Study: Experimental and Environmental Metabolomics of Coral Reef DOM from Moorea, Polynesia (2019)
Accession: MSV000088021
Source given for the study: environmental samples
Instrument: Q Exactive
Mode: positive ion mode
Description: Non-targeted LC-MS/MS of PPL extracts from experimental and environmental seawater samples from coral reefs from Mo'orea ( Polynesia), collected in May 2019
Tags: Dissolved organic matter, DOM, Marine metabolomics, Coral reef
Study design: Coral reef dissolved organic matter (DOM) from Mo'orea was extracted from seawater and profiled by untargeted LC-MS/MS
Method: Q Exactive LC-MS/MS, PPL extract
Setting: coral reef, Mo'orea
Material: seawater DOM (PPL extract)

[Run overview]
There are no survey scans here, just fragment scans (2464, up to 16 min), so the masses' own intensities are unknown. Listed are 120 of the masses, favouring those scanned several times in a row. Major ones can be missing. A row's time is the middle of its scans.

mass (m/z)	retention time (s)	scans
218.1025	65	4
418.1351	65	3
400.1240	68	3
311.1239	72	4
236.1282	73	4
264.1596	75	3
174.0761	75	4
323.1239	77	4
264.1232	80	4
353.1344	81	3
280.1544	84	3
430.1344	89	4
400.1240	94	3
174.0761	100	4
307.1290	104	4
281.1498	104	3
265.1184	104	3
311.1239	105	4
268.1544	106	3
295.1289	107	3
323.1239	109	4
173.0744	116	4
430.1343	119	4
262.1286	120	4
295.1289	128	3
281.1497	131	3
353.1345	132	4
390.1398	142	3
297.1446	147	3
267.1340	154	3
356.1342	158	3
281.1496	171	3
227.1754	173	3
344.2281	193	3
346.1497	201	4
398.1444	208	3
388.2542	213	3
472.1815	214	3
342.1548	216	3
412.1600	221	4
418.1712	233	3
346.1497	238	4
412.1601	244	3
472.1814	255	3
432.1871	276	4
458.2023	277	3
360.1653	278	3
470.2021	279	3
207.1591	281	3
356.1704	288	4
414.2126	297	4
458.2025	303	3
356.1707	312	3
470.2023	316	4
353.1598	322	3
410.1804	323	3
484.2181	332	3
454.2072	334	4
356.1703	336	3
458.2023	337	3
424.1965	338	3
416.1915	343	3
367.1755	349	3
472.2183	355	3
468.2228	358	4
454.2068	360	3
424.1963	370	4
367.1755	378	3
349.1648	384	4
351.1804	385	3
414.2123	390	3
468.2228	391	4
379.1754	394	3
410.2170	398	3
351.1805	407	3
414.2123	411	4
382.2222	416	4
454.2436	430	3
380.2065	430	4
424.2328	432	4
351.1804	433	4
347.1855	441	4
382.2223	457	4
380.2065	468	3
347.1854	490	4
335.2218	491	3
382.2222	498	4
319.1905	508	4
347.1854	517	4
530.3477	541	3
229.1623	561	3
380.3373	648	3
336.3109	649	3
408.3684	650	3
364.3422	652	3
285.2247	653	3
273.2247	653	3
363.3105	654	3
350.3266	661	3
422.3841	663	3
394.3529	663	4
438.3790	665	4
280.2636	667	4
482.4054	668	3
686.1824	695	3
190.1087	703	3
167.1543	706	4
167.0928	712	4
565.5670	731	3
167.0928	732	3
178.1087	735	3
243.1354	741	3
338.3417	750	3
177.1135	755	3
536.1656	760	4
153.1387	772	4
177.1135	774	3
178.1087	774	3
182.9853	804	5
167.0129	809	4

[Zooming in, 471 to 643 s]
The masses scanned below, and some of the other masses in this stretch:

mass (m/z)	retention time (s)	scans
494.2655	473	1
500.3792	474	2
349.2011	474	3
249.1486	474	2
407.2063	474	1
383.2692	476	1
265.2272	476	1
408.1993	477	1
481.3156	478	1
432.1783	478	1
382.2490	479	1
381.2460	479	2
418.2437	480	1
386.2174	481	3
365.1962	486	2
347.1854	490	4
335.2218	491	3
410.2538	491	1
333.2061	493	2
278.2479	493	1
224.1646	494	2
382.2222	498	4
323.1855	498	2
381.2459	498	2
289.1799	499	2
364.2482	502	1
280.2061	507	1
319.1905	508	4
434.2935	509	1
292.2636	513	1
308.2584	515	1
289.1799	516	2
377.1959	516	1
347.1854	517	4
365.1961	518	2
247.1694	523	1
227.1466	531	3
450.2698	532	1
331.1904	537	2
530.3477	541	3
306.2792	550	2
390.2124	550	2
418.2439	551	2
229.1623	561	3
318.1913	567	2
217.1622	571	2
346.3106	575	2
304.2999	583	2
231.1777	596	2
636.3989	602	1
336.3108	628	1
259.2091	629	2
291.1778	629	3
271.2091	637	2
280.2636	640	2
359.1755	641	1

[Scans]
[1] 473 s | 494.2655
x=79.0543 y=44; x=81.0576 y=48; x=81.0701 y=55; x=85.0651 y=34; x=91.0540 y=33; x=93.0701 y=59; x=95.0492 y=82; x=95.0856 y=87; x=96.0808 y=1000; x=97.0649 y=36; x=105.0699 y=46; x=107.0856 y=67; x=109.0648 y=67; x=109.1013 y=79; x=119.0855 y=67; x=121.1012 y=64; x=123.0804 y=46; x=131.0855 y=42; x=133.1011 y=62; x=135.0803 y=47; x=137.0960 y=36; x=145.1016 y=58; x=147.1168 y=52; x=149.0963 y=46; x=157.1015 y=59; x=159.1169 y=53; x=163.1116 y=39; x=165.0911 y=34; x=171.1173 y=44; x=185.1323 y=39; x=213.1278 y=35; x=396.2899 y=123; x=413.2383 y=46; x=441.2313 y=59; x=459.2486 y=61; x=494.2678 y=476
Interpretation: Formula candidates: C28H36N3O5+, score 0.58. The first would be C28H35N3O5 as [M+H]+. If C28H36N3O5+: assigned ions: 171.1173 C13H15+, 159.1169 C12H15+, 157.1015 C12H13+, 149.0963 C10H13O+, 147.1168 C11H15+, 145.1016 C11H13+, 135.0803 C9H11O+, 133.1011 C10H13+, 131.0855 C10H11+, 123.0804 C8H11O+, 121.1012 C9H13+, 119.0855 C9H11+, 109.1013 C8H13+, 109.0648 C7H9O+, 107.0856 C8H11+, 105.0699 C8H9+, 96.0808 C6H10N+, 95.0856 C7H11+, 95.0492 C6H7O+, 93.0701 C7H9+, 81.0701 C6H9+, 79.0543 C6H7+. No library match.

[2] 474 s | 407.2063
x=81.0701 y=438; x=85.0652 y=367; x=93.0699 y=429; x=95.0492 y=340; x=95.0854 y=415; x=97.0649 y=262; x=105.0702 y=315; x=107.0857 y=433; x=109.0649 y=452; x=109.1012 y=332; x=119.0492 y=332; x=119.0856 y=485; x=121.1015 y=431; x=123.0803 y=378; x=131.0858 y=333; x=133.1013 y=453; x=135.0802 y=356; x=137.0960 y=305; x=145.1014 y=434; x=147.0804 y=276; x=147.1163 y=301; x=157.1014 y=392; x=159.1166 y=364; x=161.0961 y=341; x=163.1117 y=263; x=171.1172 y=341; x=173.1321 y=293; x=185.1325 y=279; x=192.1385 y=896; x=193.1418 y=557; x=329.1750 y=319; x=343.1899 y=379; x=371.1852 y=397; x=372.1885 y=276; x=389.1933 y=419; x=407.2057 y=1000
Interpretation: Ion C22H31O7+, likely [M+H]+ of C22H30O7; structure open. (p = 0.92).
Fragment ions: 407.2057 C22H31O7+ (precursor); 371.1852 C22H27O5+ (2 H2O lost); 343.1899 C21H27O4+ (CH2O2 + H2O lost); 329.1750 C20H25O4+ (C2H6O3 lost); 185.1325 C14H17+; 173.1321 C13H17+; 171.1172 C13H15+; 163.1117 C11H15O+; 161.0961 C11H13O+; 159.1166 C12H15+; 157.1014 C12H13+; 147.1163 C11H15+; 147.0804 C10H11O+; 145.1014 C11H13+; 137.0960 C9H13O+; 135.0802 C9H11O+; 133.1013 C10H13+; 131.0858 C10H11+; 123.0803 C8H11O+; 121.1015 C9H13+; 119.0856 C9H11+; 119.0492 C8H7O+; 109.1012 C8H13+; 109.0649 C7H9O+; 107.0857 C8H11+; 105.0702 C8H9+; 97.0649 C6H9O+; 95.0854 C7H11+; 95.0492 C6H7O+; 93.0699 C7H9+; 85.0652 C5H9O+; 81.0701 C6H9+

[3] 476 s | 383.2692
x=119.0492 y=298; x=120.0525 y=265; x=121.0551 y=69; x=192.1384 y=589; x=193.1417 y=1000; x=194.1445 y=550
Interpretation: The ion is C24H35N2O2+. Much of the strong signal is not assigned to this ion.

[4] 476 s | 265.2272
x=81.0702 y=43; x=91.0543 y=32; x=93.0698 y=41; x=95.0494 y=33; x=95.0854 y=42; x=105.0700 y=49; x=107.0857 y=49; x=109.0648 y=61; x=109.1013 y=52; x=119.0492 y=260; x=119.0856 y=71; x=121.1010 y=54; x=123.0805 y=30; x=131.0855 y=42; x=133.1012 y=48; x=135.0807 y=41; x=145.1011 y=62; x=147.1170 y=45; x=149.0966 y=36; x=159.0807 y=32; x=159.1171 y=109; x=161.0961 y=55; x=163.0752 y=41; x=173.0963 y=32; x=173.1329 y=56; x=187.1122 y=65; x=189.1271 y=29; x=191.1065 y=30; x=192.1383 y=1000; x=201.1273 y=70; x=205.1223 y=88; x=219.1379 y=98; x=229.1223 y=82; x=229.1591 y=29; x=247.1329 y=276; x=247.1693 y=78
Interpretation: Low-mass fragments fit 121.1010 C9H13+, 119.0856 C9H11+, 109.1013 C8H13+, 109.0648 C7H9O+. Formula candidates: C16H29N2O+, score 0.12. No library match.

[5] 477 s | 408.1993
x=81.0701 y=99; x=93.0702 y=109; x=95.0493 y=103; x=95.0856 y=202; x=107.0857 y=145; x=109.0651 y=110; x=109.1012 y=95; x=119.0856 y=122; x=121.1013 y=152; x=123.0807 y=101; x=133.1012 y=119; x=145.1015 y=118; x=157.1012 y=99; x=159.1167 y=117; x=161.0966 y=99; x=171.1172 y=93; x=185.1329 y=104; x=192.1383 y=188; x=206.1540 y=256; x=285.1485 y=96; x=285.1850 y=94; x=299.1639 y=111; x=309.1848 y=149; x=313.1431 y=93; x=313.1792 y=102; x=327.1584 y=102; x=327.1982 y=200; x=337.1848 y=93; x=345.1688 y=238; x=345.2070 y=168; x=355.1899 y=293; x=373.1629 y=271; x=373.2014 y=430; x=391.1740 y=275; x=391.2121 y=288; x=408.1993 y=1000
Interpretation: Ion formula probably C19H31NNaO7+. This ion alone may not settle the call. (p = 0.81).
Fragment ions: 408.1993 C19H31NNaO7+ (precursor); 391.1740 C19H28NaO7+ (NH3 lost); 313.1431 C19H21O4+; 285.1485 C18H21O3+; 206.1540 C13H20NO+; 192.1383 C12H18NO+; 185.1329 C14H17+; 171.1172 C13H15+; 161.0966 C11H13O+; 159.1167 C12H15+; 157.1012 C12H13+; 145.1015 C11H13+; 133.1012 C10H13+; 123.0807 C8H11O+; 121.1013 C9H13+; 119.0856 C9H11+; 109.1012 C8H13+; 109.0651 C7H9O+; 107.0857 C8H11+; 95.0856 C7H11+; 95.0493 C6H7O+; 93.0702 C7H9+; 81.0701 C6H9+

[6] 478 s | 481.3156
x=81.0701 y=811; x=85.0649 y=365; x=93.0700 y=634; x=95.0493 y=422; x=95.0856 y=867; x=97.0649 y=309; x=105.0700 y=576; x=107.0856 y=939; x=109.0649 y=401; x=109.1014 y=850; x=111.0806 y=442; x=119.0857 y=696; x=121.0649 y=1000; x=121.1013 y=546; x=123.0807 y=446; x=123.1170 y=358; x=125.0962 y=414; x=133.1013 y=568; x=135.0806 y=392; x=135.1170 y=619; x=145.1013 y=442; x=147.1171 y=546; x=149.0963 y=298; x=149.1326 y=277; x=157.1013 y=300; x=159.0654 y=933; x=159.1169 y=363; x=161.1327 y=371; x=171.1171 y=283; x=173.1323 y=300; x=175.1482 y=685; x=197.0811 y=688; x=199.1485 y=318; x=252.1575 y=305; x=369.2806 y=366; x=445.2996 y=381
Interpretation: Ion formula probably C27H45O7+. This ion alone may not settle the call. (p = 0.70).
Fragment ions: 199.1485 C15H19+; 197.0811 C10H13O4+; 175.1482 C13H19+; 173.1323 C13H17+; 171.1171 C13H15+; 161.1327 C12H17+; 159.1169 C12H15+; 159.0654 C7H11O4+; 157.1013 C12H13+; 149.1326 C11H17+; 149.0963 C10H13O+; 147.1171 C11H15+; 145.1013 C11H13+; 135.1170 C10H15+; 135.0806 C9H11O+; 133.1013 C10H13+; 125.0962 C8H13O+; 123.1170 C9H15+; 123.0807 C8H11O+; 121.1013 C9H13+; 121.0649 C8H9O+; 119.0857 C9H11+; 111.0806 C7H11O+; 109.1014 C8H13+; 109.0649 C7H9O+; 107.0856 C8H11+; 105.0700 C8H9+; 97.0649 C6H9O+; 95.0856 C7H11+; 95.0493 C6H7O+; 93.0700 C7H9+; 85.0649 C5H9O+; 81.0701 C6H9+

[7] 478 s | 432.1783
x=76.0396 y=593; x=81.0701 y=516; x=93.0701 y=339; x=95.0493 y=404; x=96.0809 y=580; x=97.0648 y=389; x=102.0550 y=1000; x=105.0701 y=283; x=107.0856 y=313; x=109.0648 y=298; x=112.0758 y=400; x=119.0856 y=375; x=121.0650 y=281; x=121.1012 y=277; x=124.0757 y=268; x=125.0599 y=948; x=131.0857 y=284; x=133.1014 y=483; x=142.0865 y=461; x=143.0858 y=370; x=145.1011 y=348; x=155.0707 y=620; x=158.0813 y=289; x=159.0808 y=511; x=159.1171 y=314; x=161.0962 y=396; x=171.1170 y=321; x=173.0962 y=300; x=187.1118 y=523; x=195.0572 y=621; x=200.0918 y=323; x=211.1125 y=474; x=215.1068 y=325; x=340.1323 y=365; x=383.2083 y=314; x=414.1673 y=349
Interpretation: Precursor loses H2O to 414.1673. Formula candidates: C19H31NO8P+, score 0.76; C20H31ClNO7+, score 0.10. If C19H31NO8P+: fragments: 414.1673 C19H29NO7P+, 215.1068 C14H15O2+, 211.1125 C15H15O+, 200.0918 C9H14NO4+, 187.1118 C13H15O+, 173.0962 C12H13O+, 171.1170 C13H15+, 161.0962 C11H13O+, 159.1171 C12H15+, 159.0808 C11H11O+, 158.0813 C7H12NO3+, 155.0707 C8H11O3+, 145.1011 C11H13+, 143.0858 C11H11+, 142.0865 C7H12NO2+, 133.1014 C10H13+, 131.0857 C10H11+, 125.0599 C7H9O2+, 124.0757 C7H10NO+, 121.1012 C9H13+, 121.0650 C8H9O+, 119.0856 C9H11+, 112.0758 C6H10NO+, 109.0648 C7H9O+, 107.0856 C8H11+, 105.0701 C8H9+, 102.0550 C4H8NO2+, 97.0648 C6H9O+, 96.0809 C6H10N+, 95.0493 C6H7O+, 93.0701 C7H9+, 81.0701 C6H9+, 76.0396 C2H6NO2+. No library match.

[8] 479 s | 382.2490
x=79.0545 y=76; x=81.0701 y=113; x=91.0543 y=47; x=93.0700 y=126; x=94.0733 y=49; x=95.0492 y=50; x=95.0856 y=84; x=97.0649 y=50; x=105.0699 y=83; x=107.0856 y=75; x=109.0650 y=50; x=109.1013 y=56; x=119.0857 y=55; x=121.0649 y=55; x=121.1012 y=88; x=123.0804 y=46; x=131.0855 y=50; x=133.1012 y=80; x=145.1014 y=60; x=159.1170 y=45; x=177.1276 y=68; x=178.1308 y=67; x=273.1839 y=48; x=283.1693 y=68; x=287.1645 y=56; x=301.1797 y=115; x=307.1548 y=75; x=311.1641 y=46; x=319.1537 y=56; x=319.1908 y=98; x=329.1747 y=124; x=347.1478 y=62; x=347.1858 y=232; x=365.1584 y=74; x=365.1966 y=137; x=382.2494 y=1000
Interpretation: Low-mass fragments fit 159.1170 C12H15+, 145.1014 C11H13+, 133.1012 C10H13+, 131.0855 C10H11+, 123.0804 C8H11O+, 121.1012 C9H13+, 121.0649 C8H9O+, 119.0857 C9H11+, 109.1013 C8H13+, 109.0650 C7H9O+, 107.0856 C8H11+, 105.0699 C8H9+, 97.0649 C6H9O+, 95.0856 C7H11+, 95.0492 C6H7O+, 93.0700 C7H9+, 91.0543 C7H7+, 81.0701 C6H9+, 79.0545 C6H7+. Possible markers: 91.0543 (benzyl or tropylium). No confident formula. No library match.

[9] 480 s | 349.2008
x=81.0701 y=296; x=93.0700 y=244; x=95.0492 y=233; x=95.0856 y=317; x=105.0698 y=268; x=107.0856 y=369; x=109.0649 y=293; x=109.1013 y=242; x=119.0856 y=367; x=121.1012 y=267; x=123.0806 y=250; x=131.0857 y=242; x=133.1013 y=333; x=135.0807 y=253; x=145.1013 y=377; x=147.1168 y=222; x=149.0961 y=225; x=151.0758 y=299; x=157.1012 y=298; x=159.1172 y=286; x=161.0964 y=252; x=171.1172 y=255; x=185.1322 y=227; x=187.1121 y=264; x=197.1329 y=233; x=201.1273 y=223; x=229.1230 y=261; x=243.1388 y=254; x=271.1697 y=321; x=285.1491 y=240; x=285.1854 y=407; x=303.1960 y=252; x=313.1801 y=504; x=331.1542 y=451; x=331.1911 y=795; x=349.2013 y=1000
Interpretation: Ion C20H29O5+, likely [M+H]+ of C20H28O5; structure open. (p = 0.90).
Fragment ions: 349.2013 C20H29O5+ (precursor); 331.1911 C20H27O4+ (H2O lost); 313.1801 C20H25O3+ (2 H2O lost); 303.1960 C19H27O3+ (CH2O2 lost); 285.1854 C19H25O2+ (CH2O2 + H2O lost); 285.1491 C18H21O3+; 271.1697 C18H23O2+ (C2H6O3 lost); 243.1388 C16H19O2+ (C4H10O3 lost); 229.1230 C15H17O2+ (C5H12O3 lost); 201.1273 C14H17O+ (C6H12O4 lost); 197.1329 C15H17+ (C5H12O5 lost); 187.1121 C13H15O+ (C7H14O4 lost); 185.1322 C14H17+ (C6H12O5 lost); 171.1172 C13H15+ (C7H14O5 lost); 161.0964 C11H13O+ (C9H16O4 lost); 159.1172 C12H15+ (C8H14O5 lost); 157.1012 C12H13+ (C8H16O5 lost); 151.0758 C9H11O2+ (C11H18O3 lost); 149.0961 C10H13O+; 147.1168 C11H15+; 145.1013 C11H13+; 135.0807 C9H11O+; 133.1013 C10H13+; 131.0857 C10H11+; 123.0806 C8H11O+; 121.1012 C9H13+; 119.0856 C9H11+; 109.1013 C8H13+; 109.0649 C7H9O+; 107.0856 C8H11+; 105.0698 C8H9+; 95.0856 C7H11+; 95.0492 C6H7O+; 93.0700 C7H9+; 81.0701 C6H9+

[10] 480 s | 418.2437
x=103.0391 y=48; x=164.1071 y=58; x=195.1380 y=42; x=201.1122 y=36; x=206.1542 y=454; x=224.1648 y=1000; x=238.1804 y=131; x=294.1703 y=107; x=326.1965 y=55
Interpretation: Ion formula probably C20H36NO8+. (p = 0.74).
Fragment ions: 326.1965 C17H28NO5+ (C3H8O3 lost); 238.1804 C14H24NO2+ (C6H12O6 lost); 224.1648 C13H22NO2+ (C7H14O6 lost); 206.1542 C13H20NO+; 195.1380 C12H19O2+; 164.1071 C10H14NO+; 103.0391 C4H7O3+

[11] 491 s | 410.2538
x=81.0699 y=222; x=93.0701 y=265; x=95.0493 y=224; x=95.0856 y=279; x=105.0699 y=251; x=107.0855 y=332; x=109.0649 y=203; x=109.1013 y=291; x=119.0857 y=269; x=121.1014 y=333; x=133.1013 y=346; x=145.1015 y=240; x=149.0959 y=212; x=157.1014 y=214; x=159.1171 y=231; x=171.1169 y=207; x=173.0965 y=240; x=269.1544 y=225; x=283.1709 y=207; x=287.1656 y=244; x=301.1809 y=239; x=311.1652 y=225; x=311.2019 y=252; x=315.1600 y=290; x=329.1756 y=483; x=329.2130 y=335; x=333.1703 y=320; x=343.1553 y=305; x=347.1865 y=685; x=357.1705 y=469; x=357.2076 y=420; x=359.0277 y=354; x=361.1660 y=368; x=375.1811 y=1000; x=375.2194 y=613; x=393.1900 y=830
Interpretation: Ion C22H36NO6+, likely [M+NH4]+ of C22H32O6; structure open. (p = 0.97).
Fragment ions: 347.1865 C20H27O5+; 333.1703 C19H25O5+; 329.1756 C20H25O4+; 315.1600 C19H23O4+; 311.1652 C20H23O3+; 301.1809 C19H25O3+; 173.0965 C12H13O+; 171.1169 C13H15+; 159.1171 C12H15+; 157.1014 C12H13+; 149.0959 C10H13O+; 145.1015 C11H13+; 133.1013 C10H13+; 121.1014 C9H13+; 119.0857 C9H11+; 109.1013 C8H13+; 109.0649 C7H9O+; 107.0855 C8H11+; 105.0699 C8H9+; 95.0856 C7H11+; 95.0493 C6H7O+; 93.0701 C7H9+; 81.0699 C6H9+

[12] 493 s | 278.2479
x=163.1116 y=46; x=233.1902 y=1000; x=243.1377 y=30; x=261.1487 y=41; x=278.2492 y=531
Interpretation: The ion is C18H32NO+. A better scan would help confirm this. (p = 0.97).
Fragment ions: 278.2492 C18H32NO+ (precursor); 233.1902 C16H25O+ (C2H7N lost); 163.1116 C11H15O+ (C7H17N lost)

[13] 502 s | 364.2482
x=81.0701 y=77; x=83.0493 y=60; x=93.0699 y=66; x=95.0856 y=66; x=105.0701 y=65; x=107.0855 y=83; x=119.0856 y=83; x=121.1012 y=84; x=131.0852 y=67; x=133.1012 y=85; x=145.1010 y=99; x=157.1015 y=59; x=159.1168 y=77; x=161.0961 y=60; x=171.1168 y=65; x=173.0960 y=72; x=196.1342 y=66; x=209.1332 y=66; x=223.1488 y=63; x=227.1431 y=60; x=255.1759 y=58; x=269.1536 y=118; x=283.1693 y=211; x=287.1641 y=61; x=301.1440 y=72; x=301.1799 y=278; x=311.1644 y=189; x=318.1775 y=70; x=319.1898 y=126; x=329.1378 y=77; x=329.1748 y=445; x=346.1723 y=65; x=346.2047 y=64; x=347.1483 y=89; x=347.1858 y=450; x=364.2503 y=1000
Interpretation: Ion formula probably C21H34NO4+. This ion alone may not settle the call. (p = 0.68).
Fragment ions: 364.2503 C21H34NO4+ (precursor); 319.1898 C19H27O4+ (C2H7N lost); 301.1799 C19H25O3+; 287.1641 C18H23O3+; 283.1693 C19H23O2+; 269.1536 C18H21O2+; 196.1342 C11H18NO2+ (C10H16O2 lost); 173.0960 C12H13O+ (C9H21NO3 lost); 171.1168 C13H15+ (C8H19NO4 lost); 161.0961 C11H13O+; 159.1168 C12H15+; 157.1015 C12H13+; 145.1010 C11H13+; 133.1012 C10H13+; 131.0852 C10H11+; 121.1012 C9H13+; 119.0856 C9H11+; 107.0855 C8H11+; 105.0701 C8H9+; 95.0856 C7H11+; 93.0699 C7H9+; 83.0493 C5H7O+; 81.0701 C6H9+

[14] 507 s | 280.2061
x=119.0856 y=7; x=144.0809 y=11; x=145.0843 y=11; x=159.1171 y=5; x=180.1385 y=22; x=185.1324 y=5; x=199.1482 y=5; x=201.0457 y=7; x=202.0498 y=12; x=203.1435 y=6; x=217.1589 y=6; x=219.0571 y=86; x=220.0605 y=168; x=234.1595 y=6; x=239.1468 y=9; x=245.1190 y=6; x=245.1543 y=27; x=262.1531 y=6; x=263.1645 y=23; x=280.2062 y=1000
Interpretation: Ion formula probably C20H26N+. A better scan would help confirm this.

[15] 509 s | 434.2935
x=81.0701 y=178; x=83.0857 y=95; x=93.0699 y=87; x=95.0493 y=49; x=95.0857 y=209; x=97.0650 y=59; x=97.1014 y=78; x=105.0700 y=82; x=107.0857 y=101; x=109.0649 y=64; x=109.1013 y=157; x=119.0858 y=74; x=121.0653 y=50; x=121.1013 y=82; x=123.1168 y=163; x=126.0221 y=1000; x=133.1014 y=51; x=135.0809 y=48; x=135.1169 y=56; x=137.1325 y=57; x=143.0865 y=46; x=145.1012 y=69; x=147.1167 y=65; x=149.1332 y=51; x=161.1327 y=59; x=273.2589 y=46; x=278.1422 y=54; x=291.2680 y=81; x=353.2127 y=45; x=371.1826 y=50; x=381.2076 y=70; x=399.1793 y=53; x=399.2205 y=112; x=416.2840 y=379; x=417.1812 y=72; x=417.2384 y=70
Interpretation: Tentatively the lipid FA 20:1;O amide of taurine (C22H43NO5S, [M+H]+). (p = 0.76).
Fragment ions: 416.2840 C22H42NO4S+ (H2O lost); 291.2680 C20H35O+; 278.1422 C12H24NO4S+ (C10H20O lost); 273.2589 C20H33+; 161.1327 C12H17+; 149.1332 C11H17+; 147.1167 C11H15+; 145.1012 C11H13+; 143.0865 C11H11+; 137.1325 C10H17+; 135.1169 C10H15+; 135.0809 C9H11O+; 133.1014 C10H13+; 126.0221 C2H8NO3S+; 123.1168 C9H15+; 121.1013 C9H13+; 121.0653 C8H9O+; 119.0858 C9H11+; 109.1013 C8H13+; 109.0649 C7H9O+; 107.0857 C8H11+; 105.0700 C8H9+; 97.1014 C7H13+; 97.0650 C6H9O+; 95.0857 C7H11+; 95.0493 C6H7O+; 93.0699 C7H9+; 83.0857 C6H11+; 81.0701 C6H9+

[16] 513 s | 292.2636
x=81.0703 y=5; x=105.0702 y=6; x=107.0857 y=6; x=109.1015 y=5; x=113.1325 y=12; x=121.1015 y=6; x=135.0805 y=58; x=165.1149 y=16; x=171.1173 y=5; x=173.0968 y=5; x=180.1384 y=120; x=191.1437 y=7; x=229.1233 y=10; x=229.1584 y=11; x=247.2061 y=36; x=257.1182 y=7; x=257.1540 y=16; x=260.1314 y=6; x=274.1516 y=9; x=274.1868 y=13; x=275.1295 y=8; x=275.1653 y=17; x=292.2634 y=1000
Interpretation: Ion C19H34NO+, likely [M+H]+ of C19H33NO; structure open. (p = 0.78).
Fragment ions: 292.2634 C19H34NO+ (precursor); 247.2061 C17H27O+ (C2H7N lost); 191.1437 C13H19O+ (C6H15N lost); 180.1384 C11H18NO+ (C8H16 lost); 165.1149 C10H15NO+•; 135.0805 C9H11O+ (C10H23N lost); 121.1015 C9H13+ (C10H21NO lost); 113.1325 C8H17+ (C11H17NO lost); 109.1015 C8H13+ (C11H21NO lost); 107.0857 C8H11+ (C11H23NO lost); 105.0702 C8H9+ (C11H25NO lost); 81.0703 C6H9+

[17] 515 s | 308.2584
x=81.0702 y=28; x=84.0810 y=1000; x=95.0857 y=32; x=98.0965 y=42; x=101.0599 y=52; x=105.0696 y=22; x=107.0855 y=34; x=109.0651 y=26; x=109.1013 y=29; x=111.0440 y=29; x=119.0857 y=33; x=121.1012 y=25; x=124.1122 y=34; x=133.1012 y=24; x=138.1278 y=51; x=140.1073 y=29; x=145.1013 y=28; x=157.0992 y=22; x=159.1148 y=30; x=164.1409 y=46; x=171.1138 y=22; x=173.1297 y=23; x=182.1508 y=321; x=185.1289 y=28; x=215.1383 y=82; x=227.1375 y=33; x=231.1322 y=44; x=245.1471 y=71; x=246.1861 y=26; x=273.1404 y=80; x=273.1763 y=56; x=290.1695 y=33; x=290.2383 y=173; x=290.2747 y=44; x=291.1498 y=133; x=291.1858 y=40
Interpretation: Ion C19H34NO2+, likely [M+H]+ of C19H33NO2; structure open. (p = 0.82).
Fragment ions: 138.1278 C9H16N+ (C10H18O2 lost); 101.0599 C5H9O2+; 98.0965 C6H12N+; 84.0810 C5H10N+

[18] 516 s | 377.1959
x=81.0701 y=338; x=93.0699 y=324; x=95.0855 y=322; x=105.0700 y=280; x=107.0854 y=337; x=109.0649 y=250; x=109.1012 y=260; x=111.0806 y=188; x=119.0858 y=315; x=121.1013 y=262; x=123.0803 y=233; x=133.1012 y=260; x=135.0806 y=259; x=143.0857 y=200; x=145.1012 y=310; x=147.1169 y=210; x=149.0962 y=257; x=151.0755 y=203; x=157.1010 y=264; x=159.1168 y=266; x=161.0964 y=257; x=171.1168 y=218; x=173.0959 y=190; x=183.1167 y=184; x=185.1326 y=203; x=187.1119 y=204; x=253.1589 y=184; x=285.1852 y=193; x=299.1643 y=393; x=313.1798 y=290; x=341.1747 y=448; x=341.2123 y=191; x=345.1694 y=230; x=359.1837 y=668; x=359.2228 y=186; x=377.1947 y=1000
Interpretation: Ion C21H29O6+, likely [M+H]+ of C21H28O6; structure open. (p = 0.90). Likely class: Prenol lipids.
Fragment ions: 377.1947 C21H29O6+ (precursor); 345.1694 C20H25O5+ (CH4O lost); 341.1747 C21H25O4+ (2 H2O lost); 313.1798 C20H25O3+ (CH2O2 + H2O lost); 299.1643 C19H23O3+ (C2H6O3 lost); 285.1852 C19H25O2+ (C2H4O4 lost); 253.1589 C18H21O+ (C3H8O5 lost); 187.1119 C13H15O+ (C8H14O5 lost); 185.1326 C14H17+ (C7H12O6 lost); 183.1167 C14H15+ (C7H14O6 lost); 173.0959 C12H13O+; 171.1168 C13H15+; 161.0964 C11H13O+; 159.1168 C12H15+; 157.1010 C12H13+; 151.0755 C9H11O2+; 149.0962 C10H13O+; 147.1169 C11H15+; 145.1012 C11H13+; 143.0857 C11H11+; 135.0806 C9H11O+; 133.1012 C10H13+; 123.0803 C8H11O+; 121.1013 C9H13+; 119.0858 C9H11+; 111.0806 C7H11O+; 109.1012 C8H13+; 109.0649 C7H9O+; 107.0854 C8H11+; 105.0700 C8H9+; 95.0855 C7H11+; 93.0699 C7H9+; 81.0701 C6H9+

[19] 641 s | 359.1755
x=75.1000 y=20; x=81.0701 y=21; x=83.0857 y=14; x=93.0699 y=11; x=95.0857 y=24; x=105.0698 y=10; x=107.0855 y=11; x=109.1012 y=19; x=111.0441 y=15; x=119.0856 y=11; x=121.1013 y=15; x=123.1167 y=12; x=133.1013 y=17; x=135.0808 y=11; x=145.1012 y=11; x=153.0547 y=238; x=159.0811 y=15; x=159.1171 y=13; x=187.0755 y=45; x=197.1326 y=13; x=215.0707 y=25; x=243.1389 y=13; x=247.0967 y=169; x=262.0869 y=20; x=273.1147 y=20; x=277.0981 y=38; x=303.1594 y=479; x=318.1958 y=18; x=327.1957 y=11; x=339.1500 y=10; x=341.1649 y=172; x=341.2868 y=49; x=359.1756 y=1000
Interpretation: Precursor loses H2O to 341.1649. Low-mass fragments fit 153.0547 C8H9O3+. No confident formula. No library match.

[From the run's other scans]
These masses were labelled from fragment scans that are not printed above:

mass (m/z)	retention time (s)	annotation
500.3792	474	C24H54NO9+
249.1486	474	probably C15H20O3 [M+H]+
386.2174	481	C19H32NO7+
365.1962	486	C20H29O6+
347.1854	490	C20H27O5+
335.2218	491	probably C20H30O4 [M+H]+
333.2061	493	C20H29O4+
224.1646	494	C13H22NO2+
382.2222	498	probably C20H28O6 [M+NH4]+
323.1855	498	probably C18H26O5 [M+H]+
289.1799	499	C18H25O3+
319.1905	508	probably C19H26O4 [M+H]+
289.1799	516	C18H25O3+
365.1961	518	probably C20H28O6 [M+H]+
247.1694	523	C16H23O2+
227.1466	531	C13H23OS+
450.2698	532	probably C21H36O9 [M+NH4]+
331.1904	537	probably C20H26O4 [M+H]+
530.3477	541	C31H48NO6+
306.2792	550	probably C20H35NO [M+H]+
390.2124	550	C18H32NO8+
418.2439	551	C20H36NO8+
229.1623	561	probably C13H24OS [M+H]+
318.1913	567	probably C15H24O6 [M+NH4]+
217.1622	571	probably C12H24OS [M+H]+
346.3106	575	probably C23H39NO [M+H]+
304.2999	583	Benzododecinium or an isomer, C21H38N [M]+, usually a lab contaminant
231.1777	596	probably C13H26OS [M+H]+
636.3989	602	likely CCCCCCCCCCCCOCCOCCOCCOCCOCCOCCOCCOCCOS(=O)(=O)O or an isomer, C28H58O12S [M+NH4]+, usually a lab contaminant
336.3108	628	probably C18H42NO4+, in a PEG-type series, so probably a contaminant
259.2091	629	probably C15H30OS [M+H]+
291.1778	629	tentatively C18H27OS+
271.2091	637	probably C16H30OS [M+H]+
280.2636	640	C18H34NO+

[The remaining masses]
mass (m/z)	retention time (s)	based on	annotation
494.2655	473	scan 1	unknown
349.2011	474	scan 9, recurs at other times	probably C20H28O5 [M+H]+ (perhaps background, or a peak's tail)
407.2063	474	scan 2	probably C22H30O7 [M+H]+
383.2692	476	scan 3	probably C24H35N2O2+ (the spectrum may be mixed)
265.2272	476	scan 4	unknown
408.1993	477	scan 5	tentatively C19H31NNaO7+
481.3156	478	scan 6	tentatively C27H45O7+
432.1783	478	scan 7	unknown
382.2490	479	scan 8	unknown
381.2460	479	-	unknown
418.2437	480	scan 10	tentatively C20H36NO8+
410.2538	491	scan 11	probably C22H32O6 [M+NH4]+
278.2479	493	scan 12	probably C18H32NO+
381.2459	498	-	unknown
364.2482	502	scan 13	tentatively C21H34NO4+
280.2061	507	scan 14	tentatively C20H26N+
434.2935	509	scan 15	tentatively FA 20:1;O amide of taurine, C22H43NO5S [M+H]+
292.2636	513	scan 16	probably C19H33NO [M+H]+
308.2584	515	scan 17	probably C19H33NO2 [M+H]+
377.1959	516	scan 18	probably C21H28O6 [M+H]+
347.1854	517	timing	probably [M+H-H2O]+ of the molecule that gives 365.1961 (C20H28O6)
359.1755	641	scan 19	unknown

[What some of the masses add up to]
- At 518 s, 2 masses probably come from one molecule, C20H28O6: 365.1961 [M+H]+ and 347.1854 [M+H-H2O]+.